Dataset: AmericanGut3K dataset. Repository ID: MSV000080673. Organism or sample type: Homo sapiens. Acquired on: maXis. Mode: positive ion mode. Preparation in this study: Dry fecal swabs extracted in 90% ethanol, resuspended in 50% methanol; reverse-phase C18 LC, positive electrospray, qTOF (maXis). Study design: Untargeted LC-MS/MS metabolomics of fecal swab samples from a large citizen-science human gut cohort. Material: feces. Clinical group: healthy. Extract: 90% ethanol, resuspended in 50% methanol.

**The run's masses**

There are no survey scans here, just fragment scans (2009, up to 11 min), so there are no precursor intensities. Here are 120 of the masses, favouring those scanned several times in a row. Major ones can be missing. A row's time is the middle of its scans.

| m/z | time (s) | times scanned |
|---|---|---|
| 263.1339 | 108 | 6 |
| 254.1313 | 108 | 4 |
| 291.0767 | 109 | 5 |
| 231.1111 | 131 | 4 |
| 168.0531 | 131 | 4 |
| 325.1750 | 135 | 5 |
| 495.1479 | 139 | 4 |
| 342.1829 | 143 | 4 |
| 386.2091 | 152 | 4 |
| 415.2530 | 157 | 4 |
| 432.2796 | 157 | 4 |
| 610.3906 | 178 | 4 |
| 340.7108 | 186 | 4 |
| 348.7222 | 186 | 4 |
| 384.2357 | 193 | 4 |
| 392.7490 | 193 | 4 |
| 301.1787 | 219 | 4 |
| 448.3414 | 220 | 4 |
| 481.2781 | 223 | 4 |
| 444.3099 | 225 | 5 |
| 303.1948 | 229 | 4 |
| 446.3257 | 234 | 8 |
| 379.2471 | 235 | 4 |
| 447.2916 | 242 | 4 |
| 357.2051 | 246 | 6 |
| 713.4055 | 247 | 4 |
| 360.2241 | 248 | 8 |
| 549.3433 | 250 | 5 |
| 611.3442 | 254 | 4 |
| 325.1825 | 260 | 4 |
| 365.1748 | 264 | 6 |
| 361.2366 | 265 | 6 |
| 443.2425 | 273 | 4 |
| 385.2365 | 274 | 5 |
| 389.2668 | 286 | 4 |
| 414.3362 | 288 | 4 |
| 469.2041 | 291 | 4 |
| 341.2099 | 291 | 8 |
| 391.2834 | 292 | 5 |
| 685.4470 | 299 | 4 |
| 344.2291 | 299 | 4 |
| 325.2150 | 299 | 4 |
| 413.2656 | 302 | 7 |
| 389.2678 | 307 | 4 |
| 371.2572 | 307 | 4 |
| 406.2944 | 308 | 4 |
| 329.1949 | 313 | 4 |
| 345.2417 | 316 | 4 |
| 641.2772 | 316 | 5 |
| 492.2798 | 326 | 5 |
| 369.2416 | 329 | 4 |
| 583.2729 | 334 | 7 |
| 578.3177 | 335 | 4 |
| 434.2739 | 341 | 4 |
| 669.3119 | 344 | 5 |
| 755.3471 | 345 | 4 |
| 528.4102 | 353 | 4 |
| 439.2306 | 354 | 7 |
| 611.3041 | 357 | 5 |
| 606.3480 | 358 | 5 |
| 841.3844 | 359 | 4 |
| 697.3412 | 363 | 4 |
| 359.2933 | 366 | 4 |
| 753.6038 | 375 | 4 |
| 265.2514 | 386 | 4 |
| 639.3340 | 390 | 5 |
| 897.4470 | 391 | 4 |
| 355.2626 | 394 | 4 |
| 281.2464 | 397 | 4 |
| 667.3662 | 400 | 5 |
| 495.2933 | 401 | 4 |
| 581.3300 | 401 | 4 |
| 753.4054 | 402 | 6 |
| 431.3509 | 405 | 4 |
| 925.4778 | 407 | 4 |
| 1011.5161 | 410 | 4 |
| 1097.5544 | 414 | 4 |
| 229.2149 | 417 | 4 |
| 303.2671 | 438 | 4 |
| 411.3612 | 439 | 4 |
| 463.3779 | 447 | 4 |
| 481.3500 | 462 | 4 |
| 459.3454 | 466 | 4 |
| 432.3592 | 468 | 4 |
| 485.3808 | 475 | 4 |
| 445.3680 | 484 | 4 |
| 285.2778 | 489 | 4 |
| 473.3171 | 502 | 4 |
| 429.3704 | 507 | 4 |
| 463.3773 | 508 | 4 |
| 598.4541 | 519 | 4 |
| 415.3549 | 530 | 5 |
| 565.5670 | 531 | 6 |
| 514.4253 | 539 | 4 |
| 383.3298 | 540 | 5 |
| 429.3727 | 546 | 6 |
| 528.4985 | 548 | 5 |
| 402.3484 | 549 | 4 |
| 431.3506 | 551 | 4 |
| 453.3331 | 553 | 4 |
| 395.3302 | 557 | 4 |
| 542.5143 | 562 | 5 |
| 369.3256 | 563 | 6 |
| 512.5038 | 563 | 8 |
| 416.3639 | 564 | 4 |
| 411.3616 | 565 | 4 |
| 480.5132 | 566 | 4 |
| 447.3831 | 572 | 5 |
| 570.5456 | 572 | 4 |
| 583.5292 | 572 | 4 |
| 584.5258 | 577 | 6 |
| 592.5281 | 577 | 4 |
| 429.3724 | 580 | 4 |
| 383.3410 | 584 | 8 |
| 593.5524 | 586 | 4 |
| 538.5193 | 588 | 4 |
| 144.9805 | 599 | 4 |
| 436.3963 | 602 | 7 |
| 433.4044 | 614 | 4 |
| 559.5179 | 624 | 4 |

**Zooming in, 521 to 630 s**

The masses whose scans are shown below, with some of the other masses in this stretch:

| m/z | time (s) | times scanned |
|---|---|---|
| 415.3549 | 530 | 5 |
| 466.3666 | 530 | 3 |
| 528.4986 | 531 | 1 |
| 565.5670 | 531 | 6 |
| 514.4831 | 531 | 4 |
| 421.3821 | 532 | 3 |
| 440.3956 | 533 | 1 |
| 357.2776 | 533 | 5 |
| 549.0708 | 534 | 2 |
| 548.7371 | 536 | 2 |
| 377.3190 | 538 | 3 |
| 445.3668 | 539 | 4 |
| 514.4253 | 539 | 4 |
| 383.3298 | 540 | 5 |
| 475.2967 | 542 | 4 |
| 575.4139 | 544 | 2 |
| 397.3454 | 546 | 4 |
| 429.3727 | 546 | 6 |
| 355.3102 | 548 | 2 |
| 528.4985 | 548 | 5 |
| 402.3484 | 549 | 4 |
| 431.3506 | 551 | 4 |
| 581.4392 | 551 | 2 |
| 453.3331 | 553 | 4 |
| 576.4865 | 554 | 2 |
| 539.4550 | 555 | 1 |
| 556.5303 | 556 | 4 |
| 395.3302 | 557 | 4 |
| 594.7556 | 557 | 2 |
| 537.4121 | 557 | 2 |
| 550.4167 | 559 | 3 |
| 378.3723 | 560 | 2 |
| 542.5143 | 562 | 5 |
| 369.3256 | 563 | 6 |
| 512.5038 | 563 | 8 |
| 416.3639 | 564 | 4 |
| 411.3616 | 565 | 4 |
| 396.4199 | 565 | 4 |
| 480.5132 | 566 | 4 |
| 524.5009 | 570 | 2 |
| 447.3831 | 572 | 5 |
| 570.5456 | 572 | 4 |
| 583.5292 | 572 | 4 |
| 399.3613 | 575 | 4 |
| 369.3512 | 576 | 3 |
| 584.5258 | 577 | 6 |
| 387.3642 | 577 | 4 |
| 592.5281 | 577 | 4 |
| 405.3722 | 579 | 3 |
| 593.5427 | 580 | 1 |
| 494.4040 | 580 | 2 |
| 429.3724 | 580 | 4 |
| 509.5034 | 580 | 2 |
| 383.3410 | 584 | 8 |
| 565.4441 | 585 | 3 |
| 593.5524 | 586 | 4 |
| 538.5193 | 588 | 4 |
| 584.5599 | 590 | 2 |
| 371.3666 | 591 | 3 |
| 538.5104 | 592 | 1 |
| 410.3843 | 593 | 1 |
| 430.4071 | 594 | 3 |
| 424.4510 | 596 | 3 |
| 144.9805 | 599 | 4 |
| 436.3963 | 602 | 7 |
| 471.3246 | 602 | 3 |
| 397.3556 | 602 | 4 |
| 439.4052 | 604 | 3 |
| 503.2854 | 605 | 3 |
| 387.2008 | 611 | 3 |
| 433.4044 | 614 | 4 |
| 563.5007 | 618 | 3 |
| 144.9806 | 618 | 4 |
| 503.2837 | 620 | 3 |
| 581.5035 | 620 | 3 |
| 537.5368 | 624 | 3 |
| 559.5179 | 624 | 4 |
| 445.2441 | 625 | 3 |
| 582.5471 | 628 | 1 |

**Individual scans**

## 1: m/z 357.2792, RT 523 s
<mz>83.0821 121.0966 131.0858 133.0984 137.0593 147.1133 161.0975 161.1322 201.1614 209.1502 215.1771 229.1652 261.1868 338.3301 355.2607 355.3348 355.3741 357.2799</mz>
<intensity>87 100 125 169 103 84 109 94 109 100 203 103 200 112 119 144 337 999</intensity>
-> Small ions: 137.0593 C8H9O2+. Formula: undetermined. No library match.

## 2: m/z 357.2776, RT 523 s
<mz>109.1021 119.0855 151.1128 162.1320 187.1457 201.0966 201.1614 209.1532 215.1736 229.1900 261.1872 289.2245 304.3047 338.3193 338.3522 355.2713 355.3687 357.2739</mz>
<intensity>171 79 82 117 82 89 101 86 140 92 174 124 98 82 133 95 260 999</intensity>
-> Ion formula C24H37O2+; adduct and structure open. A better scan would help confirm this.

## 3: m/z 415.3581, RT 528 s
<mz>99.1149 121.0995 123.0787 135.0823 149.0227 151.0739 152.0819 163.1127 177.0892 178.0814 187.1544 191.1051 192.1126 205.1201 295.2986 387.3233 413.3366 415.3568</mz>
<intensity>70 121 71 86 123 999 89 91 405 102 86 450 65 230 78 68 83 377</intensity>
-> Best ion formula, uncertain: C28H47O2+.
Chance of each structure for C28H46O2 [M+H]+:
CC(C)=CCCC(C)CCCC(C)CCCC1(C)CCc2cc(O)c(C)c(C)c2O1 (14%)
CC(=CCCC1(C)CCc2cc(O)c(C)c(C)c2O1)CCCC(C)CCCC(C)C (10%)
CC(=CCCC(C)CCCC1(C)CCc2cc(O)c(C)c(C)c2O1)CCCC(C)C (8%)
CC(=CCCC(C)CCCC1(C)CCc2c(C)c(O)cc(C)c2O1)CCCC(C)C (7%)
CC(=CCCC1(C)CCc2c(C)c(O)cc(C)c2O1)CCCC(C)CCCC(C)C (5%)
not listed (56%)
Fragment ions:
415.3568 C28H47O2+ precursor
387.3233 C26H43O2+ (loss of C2H4)
295.2986 C20H39O+
205.1201 C13H17O2+
191.1051 C12H15O2+
177.0892 C11H13O2+
151.0739 C9H11O2+
123.0787 C8H11O+
121.0995 C9H13+
99.1149 C7H15+

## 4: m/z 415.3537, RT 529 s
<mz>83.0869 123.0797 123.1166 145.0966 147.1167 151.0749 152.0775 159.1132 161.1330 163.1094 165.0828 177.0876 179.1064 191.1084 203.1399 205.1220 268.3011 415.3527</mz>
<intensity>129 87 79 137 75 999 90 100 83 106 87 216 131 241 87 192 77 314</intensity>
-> Small ions: 151.0749 C9H11O2+, 123.1166 C9H15+, 123.0797 C8H11O+. Tentative formulas, best first: C23H47N2O4+ 0.23. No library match.

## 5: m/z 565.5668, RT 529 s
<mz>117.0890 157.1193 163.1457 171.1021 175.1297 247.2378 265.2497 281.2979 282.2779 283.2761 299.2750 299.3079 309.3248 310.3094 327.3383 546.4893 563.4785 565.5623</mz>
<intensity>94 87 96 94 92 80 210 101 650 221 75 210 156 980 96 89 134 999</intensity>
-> Best ion formula, uncertain: C36H73N2O2+.
Chance of each structure for C36H72N2O2 [M+H]+:
N-[2-(hexadecanoylamino)ethyl]octadecanamide, CCCCCCCCCCCCCCCCCC(=O)NCCNC(=O)CCCCCCCCCCCCCCC (32%)
N-[4-(hexadecanoylamino)butyl]hexadecanamide, CCCCCCCCCCCCCCCC(=O)NCCCCNC(=O)CCCCCCCCCCCCCCC (9%)
not listed (59%)
Fragment ions:
565.5623 C36H73N2O2+ precursor
310.3094 C20H40NO+
309.3248 C20H41N2+
282.2779 C18H36NO+
265.2497 C18H33O+
163.1457 C12H19+
117.0890 C6H13O2+

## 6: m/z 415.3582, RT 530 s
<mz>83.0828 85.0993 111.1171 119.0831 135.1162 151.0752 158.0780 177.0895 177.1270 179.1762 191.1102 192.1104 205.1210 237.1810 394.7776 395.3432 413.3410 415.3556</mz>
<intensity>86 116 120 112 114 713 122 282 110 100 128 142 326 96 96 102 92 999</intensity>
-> Best ion formula, uncertain: C28H47O2+. A better scan would help confirm this.

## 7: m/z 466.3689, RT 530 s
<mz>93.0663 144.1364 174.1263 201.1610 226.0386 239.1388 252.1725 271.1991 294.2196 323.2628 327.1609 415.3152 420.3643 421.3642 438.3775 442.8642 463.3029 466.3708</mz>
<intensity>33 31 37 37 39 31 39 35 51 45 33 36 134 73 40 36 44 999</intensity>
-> Small ions: 174.1263 C12H16N+. Formula: undetermined. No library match.

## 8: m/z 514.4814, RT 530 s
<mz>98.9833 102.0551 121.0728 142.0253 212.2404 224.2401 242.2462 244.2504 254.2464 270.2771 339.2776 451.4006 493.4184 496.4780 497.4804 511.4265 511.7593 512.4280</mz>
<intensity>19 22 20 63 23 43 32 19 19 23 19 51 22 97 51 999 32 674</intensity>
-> Best ion formula, uncertain: C31H64NO4+. A better scan would help confirm this. Some main peaks are unassigned, so the spectrum may be mixed.

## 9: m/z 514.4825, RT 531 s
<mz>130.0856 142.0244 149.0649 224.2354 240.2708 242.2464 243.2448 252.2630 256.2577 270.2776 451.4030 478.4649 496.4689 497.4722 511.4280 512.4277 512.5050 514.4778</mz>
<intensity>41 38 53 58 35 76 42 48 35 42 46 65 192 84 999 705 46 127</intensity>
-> Ion formula C31H64NO4+; adduct and structure open. A better scan would help confirm this. Some main peaks are unassigned, so the spectrum may be mixed.

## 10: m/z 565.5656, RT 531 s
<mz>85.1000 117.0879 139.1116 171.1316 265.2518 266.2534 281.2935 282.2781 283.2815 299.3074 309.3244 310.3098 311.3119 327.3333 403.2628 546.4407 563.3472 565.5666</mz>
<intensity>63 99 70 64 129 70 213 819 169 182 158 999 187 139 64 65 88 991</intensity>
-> Small ions: 85.1000 C6H13+. Formula: undetermined. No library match.

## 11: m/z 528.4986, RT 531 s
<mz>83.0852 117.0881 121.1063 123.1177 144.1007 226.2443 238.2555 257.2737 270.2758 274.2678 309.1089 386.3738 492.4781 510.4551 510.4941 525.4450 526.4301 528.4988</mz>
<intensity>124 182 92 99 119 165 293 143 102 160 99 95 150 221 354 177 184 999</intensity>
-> Small ions: 83.0852 C6H11+. Formula: undetermined. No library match.

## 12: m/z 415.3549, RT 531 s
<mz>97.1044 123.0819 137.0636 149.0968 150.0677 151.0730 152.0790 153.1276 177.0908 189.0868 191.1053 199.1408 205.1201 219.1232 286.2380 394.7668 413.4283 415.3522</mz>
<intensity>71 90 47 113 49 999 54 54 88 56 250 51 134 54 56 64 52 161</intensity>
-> Best ion formula, uncertain: C28H47O2+. A better scan would help confirm this.
Chance of each structure for C28H46O2 [M+H]+:
CC(=CCCC1(C)CCc2cc(O)c(C)c(C)c2O1)CCCC(C)CCCC(C)C (10%)
CC(=CCCC(C)CCCC1(C)CCc2cc(O)c(C)c(C)c2O1)CCCC(C)C (8%)
CC(C)=CCCC(C)CCCC(C)CCCC1(C)CCc2cc(O)c(C)c(C)c2O1 (7%)
CC(=CCCC(C)CCCC1(C)CCc2c(C)c(O)cc(C)c2O1)CCCC(C)C (6%)
dehydro-gamma-tocopherol, Cc1c(O)cc2c(c1C)OC(C)(CCCC(C)CCCC(C)CCCC(C)C)C=C2 (6%)
not listed (63%)
Fragment ions:
415.3522 C28H47O2+ precursor
205.1201 C13H17O2+
191.1053 C12H15O2+
151.0730 C9H11O2+

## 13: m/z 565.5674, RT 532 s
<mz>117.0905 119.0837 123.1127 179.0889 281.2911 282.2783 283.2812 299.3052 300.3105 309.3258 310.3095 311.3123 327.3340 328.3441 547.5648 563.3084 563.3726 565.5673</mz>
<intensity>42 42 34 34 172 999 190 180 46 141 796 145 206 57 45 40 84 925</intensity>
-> Tentative formulas, best first: C36H73N2O2+ 0.41. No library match.

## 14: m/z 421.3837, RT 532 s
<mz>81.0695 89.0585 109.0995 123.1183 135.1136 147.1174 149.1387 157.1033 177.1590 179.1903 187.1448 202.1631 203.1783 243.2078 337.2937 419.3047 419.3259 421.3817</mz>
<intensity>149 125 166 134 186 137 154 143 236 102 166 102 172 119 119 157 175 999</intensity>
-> Best ion formula, uncertain: C31H49+. A better scan would help confirm this.

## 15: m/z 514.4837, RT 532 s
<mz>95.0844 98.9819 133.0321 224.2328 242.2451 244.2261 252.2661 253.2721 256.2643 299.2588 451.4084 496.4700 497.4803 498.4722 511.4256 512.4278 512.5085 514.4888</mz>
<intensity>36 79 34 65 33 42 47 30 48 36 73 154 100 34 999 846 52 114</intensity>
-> Best ion formula, uncertain: C31H64NO4+. Some main peaks are unassigned, so the spectrum may be mixed.

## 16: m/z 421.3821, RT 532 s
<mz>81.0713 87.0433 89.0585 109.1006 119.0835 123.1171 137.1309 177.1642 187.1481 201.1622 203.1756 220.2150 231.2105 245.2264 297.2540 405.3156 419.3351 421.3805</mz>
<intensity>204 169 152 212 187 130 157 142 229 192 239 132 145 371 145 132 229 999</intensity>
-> Best ion formula, uncertain: C31H49+. A better scan would help confirm this.

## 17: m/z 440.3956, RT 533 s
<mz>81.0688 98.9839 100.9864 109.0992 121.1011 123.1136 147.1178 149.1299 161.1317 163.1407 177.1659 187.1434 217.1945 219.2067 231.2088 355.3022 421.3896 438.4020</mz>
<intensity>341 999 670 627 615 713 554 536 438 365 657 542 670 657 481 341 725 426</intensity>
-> Small ions: 161.1317 C12H17+, 81.0688 C6H9+. Formula: undetermined. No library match.

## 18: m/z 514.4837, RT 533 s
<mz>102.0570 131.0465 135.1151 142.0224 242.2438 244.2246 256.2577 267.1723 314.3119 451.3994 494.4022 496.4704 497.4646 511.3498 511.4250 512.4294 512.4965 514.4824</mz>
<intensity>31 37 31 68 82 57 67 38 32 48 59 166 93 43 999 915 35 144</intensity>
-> Ion formula C31H64NO4+; adduct and structure open. A better scan would help confirm this. Some main peaks are unassigned, so the spectrum may be mixed.

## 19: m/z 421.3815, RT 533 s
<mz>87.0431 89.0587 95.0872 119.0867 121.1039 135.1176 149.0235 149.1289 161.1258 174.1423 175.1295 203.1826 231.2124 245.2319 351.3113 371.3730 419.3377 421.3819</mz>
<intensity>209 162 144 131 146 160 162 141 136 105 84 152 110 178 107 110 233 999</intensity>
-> Best ion formula, uncertain: C31H49+. A better scan would help confirm this. Some main peaks are unassigned, so the spectrum may be mixed.

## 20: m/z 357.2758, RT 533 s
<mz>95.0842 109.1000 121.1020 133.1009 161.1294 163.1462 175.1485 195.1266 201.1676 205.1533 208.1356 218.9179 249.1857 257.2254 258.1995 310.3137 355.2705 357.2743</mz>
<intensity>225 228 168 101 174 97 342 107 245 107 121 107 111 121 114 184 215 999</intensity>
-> Small ions: 163.1462 C12H19+, 133.1009 C10H13+, 109.1000 C8H13+, 95.0842 C7H11+. Formula: undetermined. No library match.

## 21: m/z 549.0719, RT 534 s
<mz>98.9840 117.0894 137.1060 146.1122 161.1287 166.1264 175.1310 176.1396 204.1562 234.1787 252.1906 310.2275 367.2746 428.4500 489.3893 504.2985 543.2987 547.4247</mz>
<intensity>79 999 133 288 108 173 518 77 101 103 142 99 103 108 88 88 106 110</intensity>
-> Small ions: 137.1060 C8H13N2+. Formula: undetermined. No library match.

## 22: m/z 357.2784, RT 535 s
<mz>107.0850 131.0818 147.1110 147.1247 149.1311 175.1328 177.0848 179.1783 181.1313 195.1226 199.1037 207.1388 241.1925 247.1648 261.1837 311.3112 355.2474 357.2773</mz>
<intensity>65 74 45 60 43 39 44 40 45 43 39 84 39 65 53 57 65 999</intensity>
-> Best ion formula, uncertain: C24H37O2+.

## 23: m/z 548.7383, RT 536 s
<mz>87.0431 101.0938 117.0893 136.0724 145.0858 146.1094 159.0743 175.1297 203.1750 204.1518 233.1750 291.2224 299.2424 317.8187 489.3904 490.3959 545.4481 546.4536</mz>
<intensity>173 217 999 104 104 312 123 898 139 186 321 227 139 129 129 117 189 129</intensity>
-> Small ions: 159.0743 C6H11N2O3+, 87.0431 C4H7O2+. Formula: undetermined. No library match.

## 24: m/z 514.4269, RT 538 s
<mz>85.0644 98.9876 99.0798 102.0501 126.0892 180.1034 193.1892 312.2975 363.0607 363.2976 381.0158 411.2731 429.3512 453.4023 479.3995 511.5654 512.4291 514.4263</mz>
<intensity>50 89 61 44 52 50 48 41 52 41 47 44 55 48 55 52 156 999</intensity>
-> Small ions: 99.0798 C6H11O+, 85.0644 C5H9O+. Formula: undetermined. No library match.

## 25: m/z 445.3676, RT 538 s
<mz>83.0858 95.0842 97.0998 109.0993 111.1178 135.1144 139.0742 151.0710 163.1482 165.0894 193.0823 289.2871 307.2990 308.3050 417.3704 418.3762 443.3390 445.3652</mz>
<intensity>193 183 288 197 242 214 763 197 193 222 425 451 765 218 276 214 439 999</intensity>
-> Ion formula C29H49O3+; adduct and structure open. A better scan would help confirm this.

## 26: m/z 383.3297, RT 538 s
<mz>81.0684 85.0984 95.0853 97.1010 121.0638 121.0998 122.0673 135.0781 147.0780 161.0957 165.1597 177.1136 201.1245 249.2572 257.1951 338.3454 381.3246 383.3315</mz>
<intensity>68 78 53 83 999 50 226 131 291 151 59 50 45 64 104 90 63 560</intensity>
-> Tentative formulas, best first: C27H43O+ 0.64. If C27H43O+: assigned product ions: 201.1245 C14H17O+, 147.0780 C10H11O+, 121.0998 C9H13+, 121.0638 C8H9O+, 97.1010 C7H13+, 95.0853 C7H11+, 81.0684 C6H9+. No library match.

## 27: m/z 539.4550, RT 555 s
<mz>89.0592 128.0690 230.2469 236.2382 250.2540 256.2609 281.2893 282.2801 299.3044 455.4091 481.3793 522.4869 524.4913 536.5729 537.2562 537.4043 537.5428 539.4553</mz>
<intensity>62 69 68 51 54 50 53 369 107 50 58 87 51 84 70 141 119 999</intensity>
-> Small ions: 89.0592 C4H9O2+. Formula: undetermined. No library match.

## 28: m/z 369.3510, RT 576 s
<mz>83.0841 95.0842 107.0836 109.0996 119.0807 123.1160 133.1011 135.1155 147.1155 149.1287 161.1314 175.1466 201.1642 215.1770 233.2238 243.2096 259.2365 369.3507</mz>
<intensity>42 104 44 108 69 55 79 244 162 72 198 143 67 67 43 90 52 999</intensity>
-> Ion formula C27H45+; adduct and structure open. Class: Steroids and steroid derivatives.
Fragment ions:
369.3507 C27H45+ precursor
243.2096 C18H27+
233.2238 C17H29+
215.1770 C16H23+
175.1466 C13H19+
161.1314 C12H17+
147.1155 C11H15+
135.1155 C10H15+
123.1160 C9H15+
109.0996 C8H13+
107.0836 C8H11+
95.0842 C7H11+
83.0841 C6H11+

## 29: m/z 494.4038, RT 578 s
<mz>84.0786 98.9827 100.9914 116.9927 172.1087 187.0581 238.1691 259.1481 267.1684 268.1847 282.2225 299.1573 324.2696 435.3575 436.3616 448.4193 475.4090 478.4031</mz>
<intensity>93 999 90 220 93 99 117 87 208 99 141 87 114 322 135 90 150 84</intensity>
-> Formula: undetermined. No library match.

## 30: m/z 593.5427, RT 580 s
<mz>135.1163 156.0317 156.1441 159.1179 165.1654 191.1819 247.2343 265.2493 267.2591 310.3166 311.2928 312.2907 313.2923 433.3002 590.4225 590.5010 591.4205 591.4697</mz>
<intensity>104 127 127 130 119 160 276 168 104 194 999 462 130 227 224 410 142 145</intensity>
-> Small ions: 135.1163 C10H15+. Formula: undetermined. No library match.

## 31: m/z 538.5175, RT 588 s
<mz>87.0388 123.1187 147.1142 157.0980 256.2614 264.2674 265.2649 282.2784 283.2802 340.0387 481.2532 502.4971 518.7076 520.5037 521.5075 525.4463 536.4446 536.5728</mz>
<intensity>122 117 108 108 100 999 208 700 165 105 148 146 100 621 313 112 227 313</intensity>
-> Fragments are those of a ceramide. Mass fits Cer 18:1;O2/16:0, C34H67NO3, as [M+H]+.
Fragment ions:
520.5037 C34H66NO2+ (loss of H2O)
264.2674 C18H34N+
256.2614 C16H34NO+

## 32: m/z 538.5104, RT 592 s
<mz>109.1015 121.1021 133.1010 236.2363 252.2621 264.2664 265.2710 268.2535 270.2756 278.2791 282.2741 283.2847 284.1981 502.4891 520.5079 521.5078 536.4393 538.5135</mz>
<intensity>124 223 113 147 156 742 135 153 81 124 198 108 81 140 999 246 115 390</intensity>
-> Small ions: 133.1010 C10H13+. Formula: undetermined. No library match.

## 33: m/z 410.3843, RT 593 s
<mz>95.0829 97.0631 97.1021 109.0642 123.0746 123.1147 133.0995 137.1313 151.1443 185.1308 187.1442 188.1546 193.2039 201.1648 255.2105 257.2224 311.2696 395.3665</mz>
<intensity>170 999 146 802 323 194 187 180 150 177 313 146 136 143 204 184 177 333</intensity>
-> Small ions: 137.1313 C10H17+, 133.0995 C10H13+, 109.0642 C7H9O+. Formula: undetermined. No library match.

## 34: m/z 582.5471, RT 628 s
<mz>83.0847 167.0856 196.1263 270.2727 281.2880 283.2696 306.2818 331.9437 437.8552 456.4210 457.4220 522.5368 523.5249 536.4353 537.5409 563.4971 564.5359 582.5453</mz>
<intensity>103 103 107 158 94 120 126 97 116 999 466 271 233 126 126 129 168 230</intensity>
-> Best ion formula, uncertain: C36H72NO4+.

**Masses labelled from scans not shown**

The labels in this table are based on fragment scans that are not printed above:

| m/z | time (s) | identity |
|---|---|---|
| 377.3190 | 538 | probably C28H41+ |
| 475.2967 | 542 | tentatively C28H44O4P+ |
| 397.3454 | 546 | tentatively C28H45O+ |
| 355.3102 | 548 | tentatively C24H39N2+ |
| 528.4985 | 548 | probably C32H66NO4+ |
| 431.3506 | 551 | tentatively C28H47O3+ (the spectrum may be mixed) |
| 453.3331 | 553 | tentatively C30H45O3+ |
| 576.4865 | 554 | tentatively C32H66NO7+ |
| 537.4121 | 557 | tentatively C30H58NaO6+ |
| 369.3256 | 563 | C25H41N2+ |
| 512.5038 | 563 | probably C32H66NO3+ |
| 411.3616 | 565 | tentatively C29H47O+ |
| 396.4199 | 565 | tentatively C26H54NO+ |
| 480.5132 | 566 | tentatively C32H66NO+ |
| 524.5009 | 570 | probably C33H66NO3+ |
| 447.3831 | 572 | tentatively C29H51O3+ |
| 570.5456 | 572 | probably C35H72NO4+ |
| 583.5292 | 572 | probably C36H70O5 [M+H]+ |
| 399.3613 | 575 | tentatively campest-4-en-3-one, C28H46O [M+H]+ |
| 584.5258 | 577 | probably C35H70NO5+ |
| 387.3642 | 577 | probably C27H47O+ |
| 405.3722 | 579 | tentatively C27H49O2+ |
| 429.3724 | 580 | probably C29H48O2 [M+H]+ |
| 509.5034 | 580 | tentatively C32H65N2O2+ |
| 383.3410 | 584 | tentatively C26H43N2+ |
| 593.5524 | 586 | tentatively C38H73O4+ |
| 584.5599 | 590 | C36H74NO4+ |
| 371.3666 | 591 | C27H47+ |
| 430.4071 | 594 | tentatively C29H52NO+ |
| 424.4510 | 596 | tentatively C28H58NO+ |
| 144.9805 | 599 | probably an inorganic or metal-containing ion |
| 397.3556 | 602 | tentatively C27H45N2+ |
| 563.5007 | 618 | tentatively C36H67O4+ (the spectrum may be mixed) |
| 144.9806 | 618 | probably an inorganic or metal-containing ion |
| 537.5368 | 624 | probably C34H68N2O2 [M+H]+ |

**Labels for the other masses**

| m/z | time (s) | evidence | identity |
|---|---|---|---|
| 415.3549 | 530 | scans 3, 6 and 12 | tentatively C28H47O2+ |
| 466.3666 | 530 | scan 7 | unknown |
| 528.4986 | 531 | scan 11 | unknown |
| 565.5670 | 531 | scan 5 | tentatively C36H73N2O2+ |
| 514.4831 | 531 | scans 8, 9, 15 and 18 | tentatively C31H64NO4+ (the spectrum may be mixed) |
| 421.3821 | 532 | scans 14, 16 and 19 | tentatively C31H49+ |
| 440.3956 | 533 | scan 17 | unknown |
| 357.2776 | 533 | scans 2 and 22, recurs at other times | probably C24H37O2+ (perhaps background, or a peak's tail) |
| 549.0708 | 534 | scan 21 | unknown |
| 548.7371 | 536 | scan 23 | unknown |
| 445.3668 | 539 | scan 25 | probably C29H49O3+ |
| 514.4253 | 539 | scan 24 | unknown |
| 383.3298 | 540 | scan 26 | unknown |
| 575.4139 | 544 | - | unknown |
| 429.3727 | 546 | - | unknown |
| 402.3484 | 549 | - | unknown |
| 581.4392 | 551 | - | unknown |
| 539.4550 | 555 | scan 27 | unknown |
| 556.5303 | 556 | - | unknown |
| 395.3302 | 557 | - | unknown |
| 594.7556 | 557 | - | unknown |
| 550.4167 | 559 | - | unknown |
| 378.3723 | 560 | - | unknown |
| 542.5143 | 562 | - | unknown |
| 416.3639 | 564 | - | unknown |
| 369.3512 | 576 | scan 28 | C27H45+ |
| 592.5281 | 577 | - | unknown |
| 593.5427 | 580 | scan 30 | unknown |
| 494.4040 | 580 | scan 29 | unknown |
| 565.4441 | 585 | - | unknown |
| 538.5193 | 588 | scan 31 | Cer 18:1;O2/16:0, C34H67NO3 [M+H]+ |
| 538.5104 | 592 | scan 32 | unknown |
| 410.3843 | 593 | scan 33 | unknown |
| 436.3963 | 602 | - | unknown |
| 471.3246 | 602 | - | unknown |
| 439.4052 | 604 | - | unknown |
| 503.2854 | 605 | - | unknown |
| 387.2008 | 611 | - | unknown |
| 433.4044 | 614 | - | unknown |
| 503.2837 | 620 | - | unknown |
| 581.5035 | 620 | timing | probably [M+2Na-H]+ of the molecule that gives 537.5368 (C34H68N2O2) |
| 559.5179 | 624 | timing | probably [M+Na]+ of the molecule that gives 537.5368 (C34H68N2O2) |
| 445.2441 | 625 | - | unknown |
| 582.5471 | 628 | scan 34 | tentatively C36H72NO4+ |

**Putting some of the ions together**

- At 624 s, 3 masses probably come from one molecule, C34H68N2O2: 537.5368 [M+H]+, 559.5179 [M+Na]+ and 581.5035 [M+2Na-H]+.